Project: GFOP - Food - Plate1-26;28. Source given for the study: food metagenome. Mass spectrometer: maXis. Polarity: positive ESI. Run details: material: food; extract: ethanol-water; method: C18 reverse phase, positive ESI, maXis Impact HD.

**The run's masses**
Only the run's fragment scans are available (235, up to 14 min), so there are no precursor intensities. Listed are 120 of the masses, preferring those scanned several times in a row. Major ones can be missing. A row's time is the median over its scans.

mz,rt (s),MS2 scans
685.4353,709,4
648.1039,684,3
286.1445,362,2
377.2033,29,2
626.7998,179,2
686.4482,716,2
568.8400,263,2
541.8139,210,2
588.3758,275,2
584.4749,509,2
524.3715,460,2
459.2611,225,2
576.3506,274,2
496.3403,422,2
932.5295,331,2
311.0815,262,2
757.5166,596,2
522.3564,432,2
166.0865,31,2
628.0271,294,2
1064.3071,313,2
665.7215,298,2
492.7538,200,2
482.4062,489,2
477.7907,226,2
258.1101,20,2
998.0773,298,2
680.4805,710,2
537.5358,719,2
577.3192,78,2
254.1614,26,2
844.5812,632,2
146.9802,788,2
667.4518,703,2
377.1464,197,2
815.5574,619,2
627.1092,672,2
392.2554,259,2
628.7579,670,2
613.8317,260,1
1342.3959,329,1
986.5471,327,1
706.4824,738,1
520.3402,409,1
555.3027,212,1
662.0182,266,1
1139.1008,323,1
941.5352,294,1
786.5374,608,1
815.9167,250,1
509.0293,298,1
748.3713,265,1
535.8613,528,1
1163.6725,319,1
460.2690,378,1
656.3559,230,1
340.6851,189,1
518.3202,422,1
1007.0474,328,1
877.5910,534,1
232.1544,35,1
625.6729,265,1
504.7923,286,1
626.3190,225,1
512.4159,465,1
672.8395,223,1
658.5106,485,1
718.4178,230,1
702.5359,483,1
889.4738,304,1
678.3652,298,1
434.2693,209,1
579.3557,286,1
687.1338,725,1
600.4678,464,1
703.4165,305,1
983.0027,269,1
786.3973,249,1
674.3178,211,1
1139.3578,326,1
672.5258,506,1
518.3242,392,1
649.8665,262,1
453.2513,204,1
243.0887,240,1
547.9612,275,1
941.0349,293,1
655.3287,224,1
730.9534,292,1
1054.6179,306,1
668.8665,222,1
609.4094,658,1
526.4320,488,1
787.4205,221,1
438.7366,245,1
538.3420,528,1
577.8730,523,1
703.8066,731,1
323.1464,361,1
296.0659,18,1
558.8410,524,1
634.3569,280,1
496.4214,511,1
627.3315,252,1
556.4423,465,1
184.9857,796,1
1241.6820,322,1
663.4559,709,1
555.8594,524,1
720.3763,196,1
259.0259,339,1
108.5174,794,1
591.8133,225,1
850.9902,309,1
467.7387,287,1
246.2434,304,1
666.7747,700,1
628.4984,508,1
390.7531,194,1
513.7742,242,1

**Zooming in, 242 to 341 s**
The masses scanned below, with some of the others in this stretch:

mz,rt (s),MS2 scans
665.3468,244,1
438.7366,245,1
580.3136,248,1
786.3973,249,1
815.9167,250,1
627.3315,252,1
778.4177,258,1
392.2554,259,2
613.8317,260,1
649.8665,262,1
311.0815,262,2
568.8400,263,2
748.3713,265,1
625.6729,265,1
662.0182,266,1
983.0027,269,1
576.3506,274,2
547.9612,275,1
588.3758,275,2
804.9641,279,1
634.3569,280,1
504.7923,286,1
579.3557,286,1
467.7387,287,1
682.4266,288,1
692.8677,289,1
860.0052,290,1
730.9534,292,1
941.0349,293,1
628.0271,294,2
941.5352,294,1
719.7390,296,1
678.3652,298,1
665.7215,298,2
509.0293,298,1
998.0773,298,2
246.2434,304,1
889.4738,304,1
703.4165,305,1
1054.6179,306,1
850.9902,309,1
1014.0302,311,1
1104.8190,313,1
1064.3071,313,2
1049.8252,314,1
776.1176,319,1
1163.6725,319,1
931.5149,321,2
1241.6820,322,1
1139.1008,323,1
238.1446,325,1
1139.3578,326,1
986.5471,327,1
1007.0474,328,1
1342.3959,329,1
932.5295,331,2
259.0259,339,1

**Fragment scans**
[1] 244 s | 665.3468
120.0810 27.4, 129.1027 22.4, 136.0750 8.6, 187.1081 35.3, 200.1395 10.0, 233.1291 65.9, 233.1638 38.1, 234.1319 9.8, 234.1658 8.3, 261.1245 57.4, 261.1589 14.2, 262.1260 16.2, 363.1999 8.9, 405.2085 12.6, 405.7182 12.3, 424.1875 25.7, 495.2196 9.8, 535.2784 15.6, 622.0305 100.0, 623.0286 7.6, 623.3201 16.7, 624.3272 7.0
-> Low-mass fragments fit 129.1027 C6H13N2O+, 120.0810 C8H10N+. Possible markers: 120.0810 (phenylalanine immonium).

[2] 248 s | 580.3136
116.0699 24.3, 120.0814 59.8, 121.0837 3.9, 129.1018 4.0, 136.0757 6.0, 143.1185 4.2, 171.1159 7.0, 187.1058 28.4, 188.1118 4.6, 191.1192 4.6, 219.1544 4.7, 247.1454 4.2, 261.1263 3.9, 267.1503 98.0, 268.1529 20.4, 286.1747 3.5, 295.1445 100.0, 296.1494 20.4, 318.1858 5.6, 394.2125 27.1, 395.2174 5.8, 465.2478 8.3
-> [M+H]+ of C31H41N5O6; probably CC(NC(=O)C(NC(=O)C(Cc1ccccc1)NC(=O)C(N)Cc1ccccc1)C(C)C)C(=O)N1CCCC1C(=O)O or a near isomer. Class: Polypeptides.
Annotated peaks:
- m/z 116.0699 C5H10NO2+
- m/z 120.0814 C8H10N+
- m/z 136.0757 C8H10NO+
- m/z 143.1185 C7H15N2O+
- m/z 247.1454 C14H19N2O2+
- m/z 267.1503 C17H19N2O+
- m/z 295.1445 C18H19N2O2+
- m/z 318.1858 C22H24NO+
- m/z 394.2125 C23H28N3O3+ loss of C8H14N2O3

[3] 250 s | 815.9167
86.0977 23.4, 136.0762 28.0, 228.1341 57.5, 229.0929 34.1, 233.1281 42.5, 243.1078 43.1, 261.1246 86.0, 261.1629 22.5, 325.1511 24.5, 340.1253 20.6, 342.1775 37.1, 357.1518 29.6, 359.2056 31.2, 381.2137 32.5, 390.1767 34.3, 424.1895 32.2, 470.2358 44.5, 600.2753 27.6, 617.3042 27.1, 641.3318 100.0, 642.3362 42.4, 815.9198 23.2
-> Low-mass fragments fit 136.0762 C8H10NO+. Possible markers: 136.0762 (tyrosine immonium).

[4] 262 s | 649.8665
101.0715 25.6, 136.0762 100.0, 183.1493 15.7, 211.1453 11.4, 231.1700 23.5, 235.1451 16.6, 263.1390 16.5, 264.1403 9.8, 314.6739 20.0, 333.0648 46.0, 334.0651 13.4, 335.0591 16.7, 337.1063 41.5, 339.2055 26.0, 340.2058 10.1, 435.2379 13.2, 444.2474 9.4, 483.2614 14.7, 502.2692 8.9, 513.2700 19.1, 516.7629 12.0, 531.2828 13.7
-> Low-mass fragments fit 136.0762 C8H10NO+, 101.0715 C4H9N2O+. Possible markers: 136.0762 (tyrosine immonium).

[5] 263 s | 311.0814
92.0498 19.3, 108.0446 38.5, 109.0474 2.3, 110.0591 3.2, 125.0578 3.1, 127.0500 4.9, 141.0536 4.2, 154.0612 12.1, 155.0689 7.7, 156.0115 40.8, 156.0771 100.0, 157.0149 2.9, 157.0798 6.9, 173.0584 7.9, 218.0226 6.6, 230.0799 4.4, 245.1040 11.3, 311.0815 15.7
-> Likely Sulfadimethoxine, COc1cc(NS(=O)(=O)c2ccc(N)cc2)nc(OC)n1 (C12H14N4O4S, [M+H]+).
Ranked candidates for C12H14N4O4S [M+H]+:
- Sulfadimethoxine, COc1cc(NS(=O)(=O)c2ccc(N)cc2)nc(OC)n1, p=79%
- sulphamoprine, COc1cc(OC)nc(NS(=O)(=O)c2ccc(N)cc2)n1, p=9%
- Sulfadoxine, COc1ncnc(NS(=O)(=O)c2ccc(N)cc2)c1OC, p=5%
- something else, p=7%
Annotated peaks:
- m/z 92.0498 C6H6N+ (piece *c1ccc(N)cc1)
- m/z 108.0446 C6H6NO+
- m/z 127.0500 C5H7N2O2+ loss of C7H8N2O2S
- m/z 154.0612 C6H8N3O2+ (piece *Nc1cc(OC)nc(OC)n1)
- m/z 156.0115 C6H6NO2S+ (piece *S(=O)(=O)c1ccc(N)cc1)
- m/z 156.0771 C6H10N3O2+ (piece *Nc1cc(OC)nc(OC)n1)
- m/z 218.0226 C6H8N3O4S+ (piece *S(=O)(=O)Nc1cc(OC)nc(OC)n1)
- m/z 245.1040 C12H13N4O2+ loss of H2O2S
- m/z 311.0815 C12H15N4O4S+ precursor

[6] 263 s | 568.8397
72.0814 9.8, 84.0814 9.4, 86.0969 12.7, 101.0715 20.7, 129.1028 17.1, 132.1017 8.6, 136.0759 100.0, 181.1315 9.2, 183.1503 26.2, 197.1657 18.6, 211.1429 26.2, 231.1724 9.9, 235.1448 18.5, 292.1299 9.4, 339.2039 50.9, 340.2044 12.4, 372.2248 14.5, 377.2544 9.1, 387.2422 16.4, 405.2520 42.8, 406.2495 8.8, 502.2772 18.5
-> Low-mass fragments fit 136.0759 C8H10NO+, 129.1028 C6H13N2O+, 101.0715 C4H9N2O+, 86.0969 C5H12N+, 84.0814 C5H10N+, 72.0814 C4H10N+. Possible markers: 136.0759 (tyrosine immonium).

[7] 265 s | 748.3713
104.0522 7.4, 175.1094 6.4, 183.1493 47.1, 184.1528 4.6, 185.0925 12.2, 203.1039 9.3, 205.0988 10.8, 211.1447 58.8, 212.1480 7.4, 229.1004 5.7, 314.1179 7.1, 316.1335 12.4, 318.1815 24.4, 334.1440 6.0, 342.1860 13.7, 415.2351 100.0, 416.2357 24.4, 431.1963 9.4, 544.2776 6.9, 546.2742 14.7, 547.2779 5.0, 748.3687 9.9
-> Tentatively CSCCC(NC(=O)C(NC(=O)C(N)C(C)O)C(C)O)C(=O)N1CCCC1C(=O)NC(CC(C)C)C(=O)NC(Cc1c[nH]c2ccccc12)C(=O)O or a related isomer (C35H53N7O9S, [M+H]+).
Annotated peaks:
- m/z 104.0522 C4H10NS+
- m/z 183.1493 C10H19N2O+
- m/z 185.0925 C8H13N2O3+
- m/z 203.1039 C9H11N6+
- m/z 211.1447 C11H19N2O2+
- m/z 318.1815 C17H24N3O3+
- m/z 748.3687 C35H54N7O9S+ precursor

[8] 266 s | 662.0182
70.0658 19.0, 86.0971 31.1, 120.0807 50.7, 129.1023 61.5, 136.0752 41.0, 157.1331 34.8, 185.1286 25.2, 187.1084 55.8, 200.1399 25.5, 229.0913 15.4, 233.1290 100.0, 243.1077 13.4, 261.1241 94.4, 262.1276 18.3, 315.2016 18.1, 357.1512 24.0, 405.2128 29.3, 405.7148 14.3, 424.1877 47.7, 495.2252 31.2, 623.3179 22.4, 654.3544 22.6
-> Low-mass fragments fit 129.1023 C6H13N2O+, 120.0807 C8H10N+, 86.0971 C5H12N+, 70.0658 C4H8N+. Possible markers: 120.0807 (phenylalanine immonium), 86.0971 (leucine or isoleucine immonium), 70.0658 (proline immonium).

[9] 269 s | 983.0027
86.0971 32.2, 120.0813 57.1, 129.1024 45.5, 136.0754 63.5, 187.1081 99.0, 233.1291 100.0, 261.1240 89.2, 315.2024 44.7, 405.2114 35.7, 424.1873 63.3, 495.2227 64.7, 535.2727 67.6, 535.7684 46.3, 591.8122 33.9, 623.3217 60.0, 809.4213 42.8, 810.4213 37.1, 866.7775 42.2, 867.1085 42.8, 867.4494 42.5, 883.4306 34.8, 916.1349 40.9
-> Low-mass fragments fit 129.1024 C6H13N2O+, 120.0813 C8H10N+, 86.0971 C5H12N+. Possible markers: 120.0813 (phenylalanine immonium), 86.0971 (leucine or isoleucine immonium).

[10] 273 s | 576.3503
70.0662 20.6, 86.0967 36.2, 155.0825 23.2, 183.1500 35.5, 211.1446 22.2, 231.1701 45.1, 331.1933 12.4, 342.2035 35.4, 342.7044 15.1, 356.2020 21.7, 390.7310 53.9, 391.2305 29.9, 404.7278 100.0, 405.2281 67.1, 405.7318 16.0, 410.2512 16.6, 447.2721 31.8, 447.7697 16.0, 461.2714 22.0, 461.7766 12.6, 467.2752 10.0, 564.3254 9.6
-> Best ion formula, uncertain: C28H46N7O6+. The call may need more than this one scan.
Annotated peaks:
- m/z 86.0967 C5H12N+
- m/z 155.0825 C7H11N2O2+
- m/z 183.1500 C10H19N2O+
- m/z 211.1446 C11H19N2O2+
- m/z 231.1701 C11H23N2O3+
- m/z 391.2305 C15H31N6O6+ loss of C13H15N
- m/z 405.2281 C23H33O6+ loss of C5H13N7
- m/z 410.2512 C18H32N7O4+ loss of C10H14O2
- m/z 447.2721 C22H35N6O4+ loss of C6H11NO2
- m/z 467.2752 C25H35N6O3+

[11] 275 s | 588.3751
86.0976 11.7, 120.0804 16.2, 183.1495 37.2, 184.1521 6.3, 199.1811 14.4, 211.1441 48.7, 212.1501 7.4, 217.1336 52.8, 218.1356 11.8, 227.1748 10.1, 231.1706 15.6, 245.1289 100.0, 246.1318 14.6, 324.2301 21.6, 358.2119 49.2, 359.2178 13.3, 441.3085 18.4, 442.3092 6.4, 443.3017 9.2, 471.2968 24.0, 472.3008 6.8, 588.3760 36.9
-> C31H50N5O6+; most likely C31H49N5O6 as [M+H]+. No structure assigned.
Ranked candidates for C31H49N5O6 [M+H]+:
- CCC(C)C(NC(=O)C(NC(=O)C1CCCN1C(=O)C(N)Cc1ccccc1)C(C)CC)C(=O)NC(C(=O)O)C(C)C, p=15%
- CCC(C)C(NC(=O)C1CCCN1C(=O)C(N)Cc1ccccc1)C(=O)NC(CC(C)C)C(=O)NC(C(=O)O)C(C)C, p=4%
- something else, p=81%
Annotated peaks:
- m/z 120.0804 C8H10N+
- m/z 183.1495 C10H19N2O+
- m/z 199.1811 C11H23N2O+
- m/z 211.1441 C11H19N2O2+
- m/z 217.1336 C13H17N2O+
- m/z 227.1748 C12H23N2O2+
- m/z 231.1706 C11H23N2O3+
- m/z 245.1289 C14H17N2O2+
- m/z 358.2119 C20H28N3O3+
- m/z 441.3085 C22H41N4O5+ loss of C9H9NO
- m/z 443.3017 C25H39N4O3+ loss of C6H11NO3
- m/z 471.2968 C26H39N4O4+ loss of C5H11NO2
- m/z 588.3760 C31H50N5O6+ precursor

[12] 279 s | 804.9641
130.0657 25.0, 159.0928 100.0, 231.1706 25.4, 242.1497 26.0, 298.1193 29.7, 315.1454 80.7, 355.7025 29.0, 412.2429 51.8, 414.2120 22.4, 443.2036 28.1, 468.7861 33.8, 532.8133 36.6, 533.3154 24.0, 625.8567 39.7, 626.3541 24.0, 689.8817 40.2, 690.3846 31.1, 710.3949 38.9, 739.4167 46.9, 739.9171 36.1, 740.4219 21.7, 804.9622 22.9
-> Low-mass fragments fit 130.0657 C9H8N+. Possible markers: 130.0657 (indole methylene).

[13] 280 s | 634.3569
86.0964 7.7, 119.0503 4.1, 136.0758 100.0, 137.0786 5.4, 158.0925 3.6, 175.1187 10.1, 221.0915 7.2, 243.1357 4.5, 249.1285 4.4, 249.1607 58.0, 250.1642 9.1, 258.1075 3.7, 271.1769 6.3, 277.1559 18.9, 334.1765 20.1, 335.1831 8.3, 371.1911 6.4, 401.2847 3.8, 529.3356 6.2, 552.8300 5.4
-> Low-mass fragments fit 136.0758 C8H10NO+, 86.0964 C5H12N+. Possible markers: 136.0758 (tyrosine immonium).

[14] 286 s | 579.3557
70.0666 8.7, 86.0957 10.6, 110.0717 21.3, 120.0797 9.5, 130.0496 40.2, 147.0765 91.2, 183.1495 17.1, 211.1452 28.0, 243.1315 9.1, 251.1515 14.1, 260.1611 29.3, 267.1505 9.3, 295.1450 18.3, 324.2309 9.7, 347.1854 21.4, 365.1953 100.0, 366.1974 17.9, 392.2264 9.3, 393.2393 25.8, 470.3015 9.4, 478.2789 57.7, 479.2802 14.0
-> Low-mass fragments fit 147.0765 C5H11N2O3+, 130.0496 C5H8NO3+.

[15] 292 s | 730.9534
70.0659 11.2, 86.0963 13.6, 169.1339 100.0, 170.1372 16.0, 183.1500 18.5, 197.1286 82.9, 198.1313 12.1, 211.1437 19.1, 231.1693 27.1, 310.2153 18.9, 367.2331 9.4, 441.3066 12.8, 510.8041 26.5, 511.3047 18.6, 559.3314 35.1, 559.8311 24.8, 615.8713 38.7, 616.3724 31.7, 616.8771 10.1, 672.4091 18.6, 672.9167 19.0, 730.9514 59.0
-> Low-mass fragments fit 169.1339 C9H17N2O+, 86.0963 C5H12N+, 70.0659 C4H8N+.

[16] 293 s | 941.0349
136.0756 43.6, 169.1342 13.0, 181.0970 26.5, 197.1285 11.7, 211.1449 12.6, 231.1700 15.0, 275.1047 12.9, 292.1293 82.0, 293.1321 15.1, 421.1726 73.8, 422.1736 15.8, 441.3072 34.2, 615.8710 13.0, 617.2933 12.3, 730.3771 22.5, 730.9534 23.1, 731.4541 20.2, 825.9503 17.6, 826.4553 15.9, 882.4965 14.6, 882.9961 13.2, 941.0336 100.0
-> Low-mass fragments fit 169.1342 C9H17N2O+, 136.0756 C8H10NO+. Possible markers: 136.0756 (tyrosine immonium).

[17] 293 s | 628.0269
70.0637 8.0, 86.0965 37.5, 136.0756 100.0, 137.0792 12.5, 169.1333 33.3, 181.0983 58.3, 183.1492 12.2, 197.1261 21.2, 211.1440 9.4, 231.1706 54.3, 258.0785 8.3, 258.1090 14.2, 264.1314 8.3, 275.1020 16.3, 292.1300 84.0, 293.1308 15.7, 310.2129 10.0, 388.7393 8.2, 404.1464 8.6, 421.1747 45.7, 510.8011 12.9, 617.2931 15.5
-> Low-mass fragments fit 136.0756 C8H10NO+, 86.0965 C5H12N+. Possible markers: 136.0756 (tyrosine immonium), 86.0965 (leucine or isoleucine immonium).

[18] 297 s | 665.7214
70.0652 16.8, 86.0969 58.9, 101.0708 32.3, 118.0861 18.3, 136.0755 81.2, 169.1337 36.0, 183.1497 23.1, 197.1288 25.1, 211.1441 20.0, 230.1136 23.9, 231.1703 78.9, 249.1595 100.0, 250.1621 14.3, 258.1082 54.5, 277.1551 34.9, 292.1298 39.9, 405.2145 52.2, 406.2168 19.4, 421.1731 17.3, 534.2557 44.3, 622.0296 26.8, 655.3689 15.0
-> Low-mass fragments fit 169.1337 C9H17N2O+, 118.0861 C5H12NO2+, 101.0708 C4H9N2O+, 86.0969 C5H12N+, 70.0652 C4H8N+. Possible markers: 86.0969 (leucine or isoleucine immonium), 70.0652 (proline immonium).

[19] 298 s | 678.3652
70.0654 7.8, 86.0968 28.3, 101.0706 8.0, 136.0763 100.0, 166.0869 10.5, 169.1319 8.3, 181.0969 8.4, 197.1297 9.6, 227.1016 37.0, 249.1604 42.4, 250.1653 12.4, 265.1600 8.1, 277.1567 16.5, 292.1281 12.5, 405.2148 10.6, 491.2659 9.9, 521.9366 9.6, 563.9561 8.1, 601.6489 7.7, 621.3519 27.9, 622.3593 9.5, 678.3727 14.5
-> Low-mass fragments fit 166.0869 C9H12NO2+, 136.0763 C8H10NO+, 101.0706 C4H9N2O+, 86.0968 C5H12N+, 70.0654 C4H8N+. Possible markers: 136.0763 (tyrosine immonium), 86.0968 (leucine or isoleucine immonium).

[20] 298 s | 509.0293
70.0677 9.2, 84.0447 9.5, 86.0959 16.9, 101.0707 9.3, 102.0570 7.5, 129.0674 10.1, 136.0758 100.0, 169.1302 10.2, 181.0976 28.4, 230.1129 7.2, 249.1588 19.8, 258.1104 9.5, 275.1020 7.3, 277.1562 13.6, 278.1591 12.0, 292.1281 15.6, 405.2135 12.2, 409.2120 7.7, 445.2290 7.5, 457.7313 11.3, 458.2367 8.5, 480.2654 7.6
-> Low-mass fragments fit 136.0758 C8H10NO+, 101.0707 C4H9N2O+, 86.0959 C5H12N+, 84.0447 C4H6NO+. Possible markers: 136.0758 (tyrosine immonium), 86.0959 (leucine or isoleucine immonium).

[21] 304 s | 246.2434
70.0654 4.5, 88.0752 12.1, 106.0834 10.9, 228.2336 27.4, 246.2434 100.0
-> Composition C14H32NO2+; not identified further. This scan alone may not settle the call.

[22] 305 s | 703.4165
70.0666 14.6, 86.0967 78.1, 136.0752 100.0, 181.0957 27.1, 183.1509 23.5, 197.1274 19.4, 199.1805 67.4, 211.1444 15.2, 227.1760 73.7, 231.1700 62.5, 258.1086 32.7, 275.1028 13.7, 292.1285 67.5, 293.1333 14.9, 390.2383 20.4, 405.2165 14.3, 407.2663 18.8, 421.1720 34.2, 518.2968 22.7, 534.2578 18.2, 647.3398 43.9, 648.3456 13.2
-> Low-mass fragments fit 86.0967 C5H12N+. Possible markers: 86.0967 (leucine or isoleucine immonium).

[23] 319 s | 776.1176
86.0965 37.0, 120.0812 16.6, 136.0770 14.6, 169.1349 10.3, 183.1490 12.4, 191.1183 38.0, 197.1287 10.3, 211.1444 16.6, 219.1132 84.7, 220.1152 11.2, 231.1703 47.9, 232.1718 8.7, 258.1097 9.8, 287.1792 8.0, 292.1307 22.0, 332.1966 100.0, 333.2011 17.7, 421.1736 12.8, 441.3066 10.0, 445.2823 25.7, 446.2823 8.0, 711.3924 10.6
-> Low-mass fragments fit 120.0812 C8H10N+, 86.0965 C5H12N+. Possible markers: 120.0812 (phenylalanine immonium), 86.0965 (leucine or isoleucine immonium).

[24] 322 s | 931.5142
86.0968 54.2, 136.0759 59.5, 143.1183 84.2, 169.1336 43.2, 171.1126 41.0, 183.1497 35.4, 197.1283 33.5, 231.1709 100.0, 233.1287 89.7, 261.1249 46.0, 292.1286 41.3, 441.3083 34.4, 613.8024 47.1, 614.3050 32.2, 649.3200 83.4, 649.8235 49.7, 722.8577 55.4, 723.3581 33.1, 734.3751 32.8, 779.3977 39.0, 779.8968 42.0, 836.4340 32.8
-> Low-mass fragments fit 169.1336 C9H17N2O+, 143.1183 C7H15N2O+, 136.0759 C8H10NO+, 86.0968 C5H12N+. Possible markers: 136.0759 (tyrosine immonium), 86.0968 (leucine or isoleucine immonium).

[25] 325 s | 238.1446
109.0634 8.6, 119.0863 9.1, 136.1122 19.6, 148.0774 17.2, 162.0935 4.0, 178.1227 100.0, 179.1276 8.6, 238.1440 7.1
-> C13H20NO3+; most likely C13H19NO3 as [M+H]+. No structure assigned.
Annotated peaks:
- m/z 119.0863 C9H11+ loss of C4H9NO3
- m/z 136.1122 C9H14N+ loss of C4H6O3
- m/z 178.1227 C11H16NO+ loss of C2H4O2
- m/z 238.1440 C13H20NO3+ precursor

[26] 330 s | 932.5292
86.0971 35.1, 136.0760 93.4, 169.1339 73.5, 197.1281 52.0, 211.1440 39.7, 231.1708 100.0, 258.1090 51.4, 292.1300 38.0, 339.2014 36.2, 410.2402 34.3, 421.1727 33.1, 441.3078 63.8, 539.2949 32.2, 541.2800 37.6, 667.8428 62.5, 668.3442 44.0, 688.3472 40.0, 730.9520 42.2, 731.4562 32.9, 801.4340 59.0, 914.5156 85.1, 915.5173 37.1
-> Mass differences fit H2O to 914.5156. Low-mass fragments fit 169.1339 C9H17N2O+, 136.0760 C8H10NO+, 86.0971 C5H12N+. Possible markers: 136.0760 (tyrosine immonium), 86.0971 (leucine or isoleucine immonium).

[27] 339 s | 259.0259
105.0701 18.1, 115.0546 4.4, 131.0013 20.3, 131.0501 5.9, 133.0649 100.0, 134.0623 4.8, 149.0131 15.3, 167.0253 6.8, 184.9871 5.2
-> Reads as metal adduct ion. This scan alone may not settle the call.

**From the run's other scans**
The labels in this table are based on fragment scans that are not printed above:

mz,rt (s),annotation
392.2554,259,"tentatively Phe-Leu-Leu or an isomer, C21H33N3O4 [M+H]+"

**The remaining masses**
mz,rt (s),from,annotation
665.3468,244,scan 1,unlabelled
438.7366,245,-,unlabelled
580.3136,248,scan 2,"likely CC(NC(=O)C(NC(=O)C(Cc1ccccc1)NC(=O)C(N)Cc1ccccc1)C(C)C)C(=O)N1CCCC1C(=O)O or an isomer, C31H41N5O6 [M+H]+"
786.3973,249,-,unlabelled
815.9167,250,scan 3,unlabelled
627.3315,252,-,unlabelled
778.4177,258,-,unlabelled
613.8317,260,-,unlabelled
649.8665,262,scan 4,unlabelled
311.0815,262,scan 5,"likely Sulfadimethoxine, C12H14N4O4S [M+H]+, often an added standard"
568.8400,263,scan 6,unlabelled
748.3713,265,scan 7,"tentatively CSCCC(NC(=O)C(NC(=O)C(N)C(C)O)C(C)O)C(=O)N1CCCC1C(=O)NC(CC(C)C)C(=O)NC(Cc1c[nH]c2ccccc12)C(=O)O or an isomer, C35H53N7O9S [M+H]+"
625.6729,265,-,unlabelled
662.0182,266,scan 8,unlabelled
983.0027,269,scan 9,unlabelled
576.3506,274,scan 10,tentatively C28H46N7O6+
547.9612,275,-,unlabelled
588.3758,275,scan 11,probably C31H49N5O6 [M+H]+
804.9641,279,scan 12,unlabelled
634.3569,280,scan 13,unlabelled
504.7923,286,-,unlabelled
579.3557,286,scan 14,unlabelled
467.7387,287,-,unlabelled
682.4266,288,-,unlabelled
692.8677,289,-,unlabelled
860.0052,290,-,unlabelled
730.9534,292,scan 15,unlabelled
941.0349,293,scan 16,unlabelled
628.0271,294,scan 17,unlabelled
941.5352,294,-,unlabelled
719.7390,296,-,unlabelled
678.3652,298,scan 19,unlabelled
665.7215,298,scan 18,unlabelled
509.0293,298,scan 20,unlabelled
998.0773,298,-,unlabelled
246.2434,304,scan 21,probably C14H32NO2+
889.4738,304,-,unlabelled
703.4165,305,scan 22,unlabelled
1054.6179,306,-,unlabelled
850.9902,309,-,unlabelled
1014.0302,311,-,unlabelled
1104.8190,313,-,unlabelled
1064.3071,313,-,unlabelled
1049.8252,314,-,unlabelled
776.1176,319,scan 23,unlabelled
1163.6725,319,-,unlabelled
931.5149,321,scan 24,unlabelled
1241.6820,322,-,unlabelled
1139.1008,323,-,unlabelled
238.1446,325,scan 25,probably C13H19NO3 [M+H]+
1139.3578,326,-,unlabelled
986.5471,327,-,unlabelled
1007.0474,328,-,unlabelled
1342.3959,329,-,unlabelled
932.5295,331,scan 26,unlabelled
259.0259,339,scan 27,probably a metal adduct ion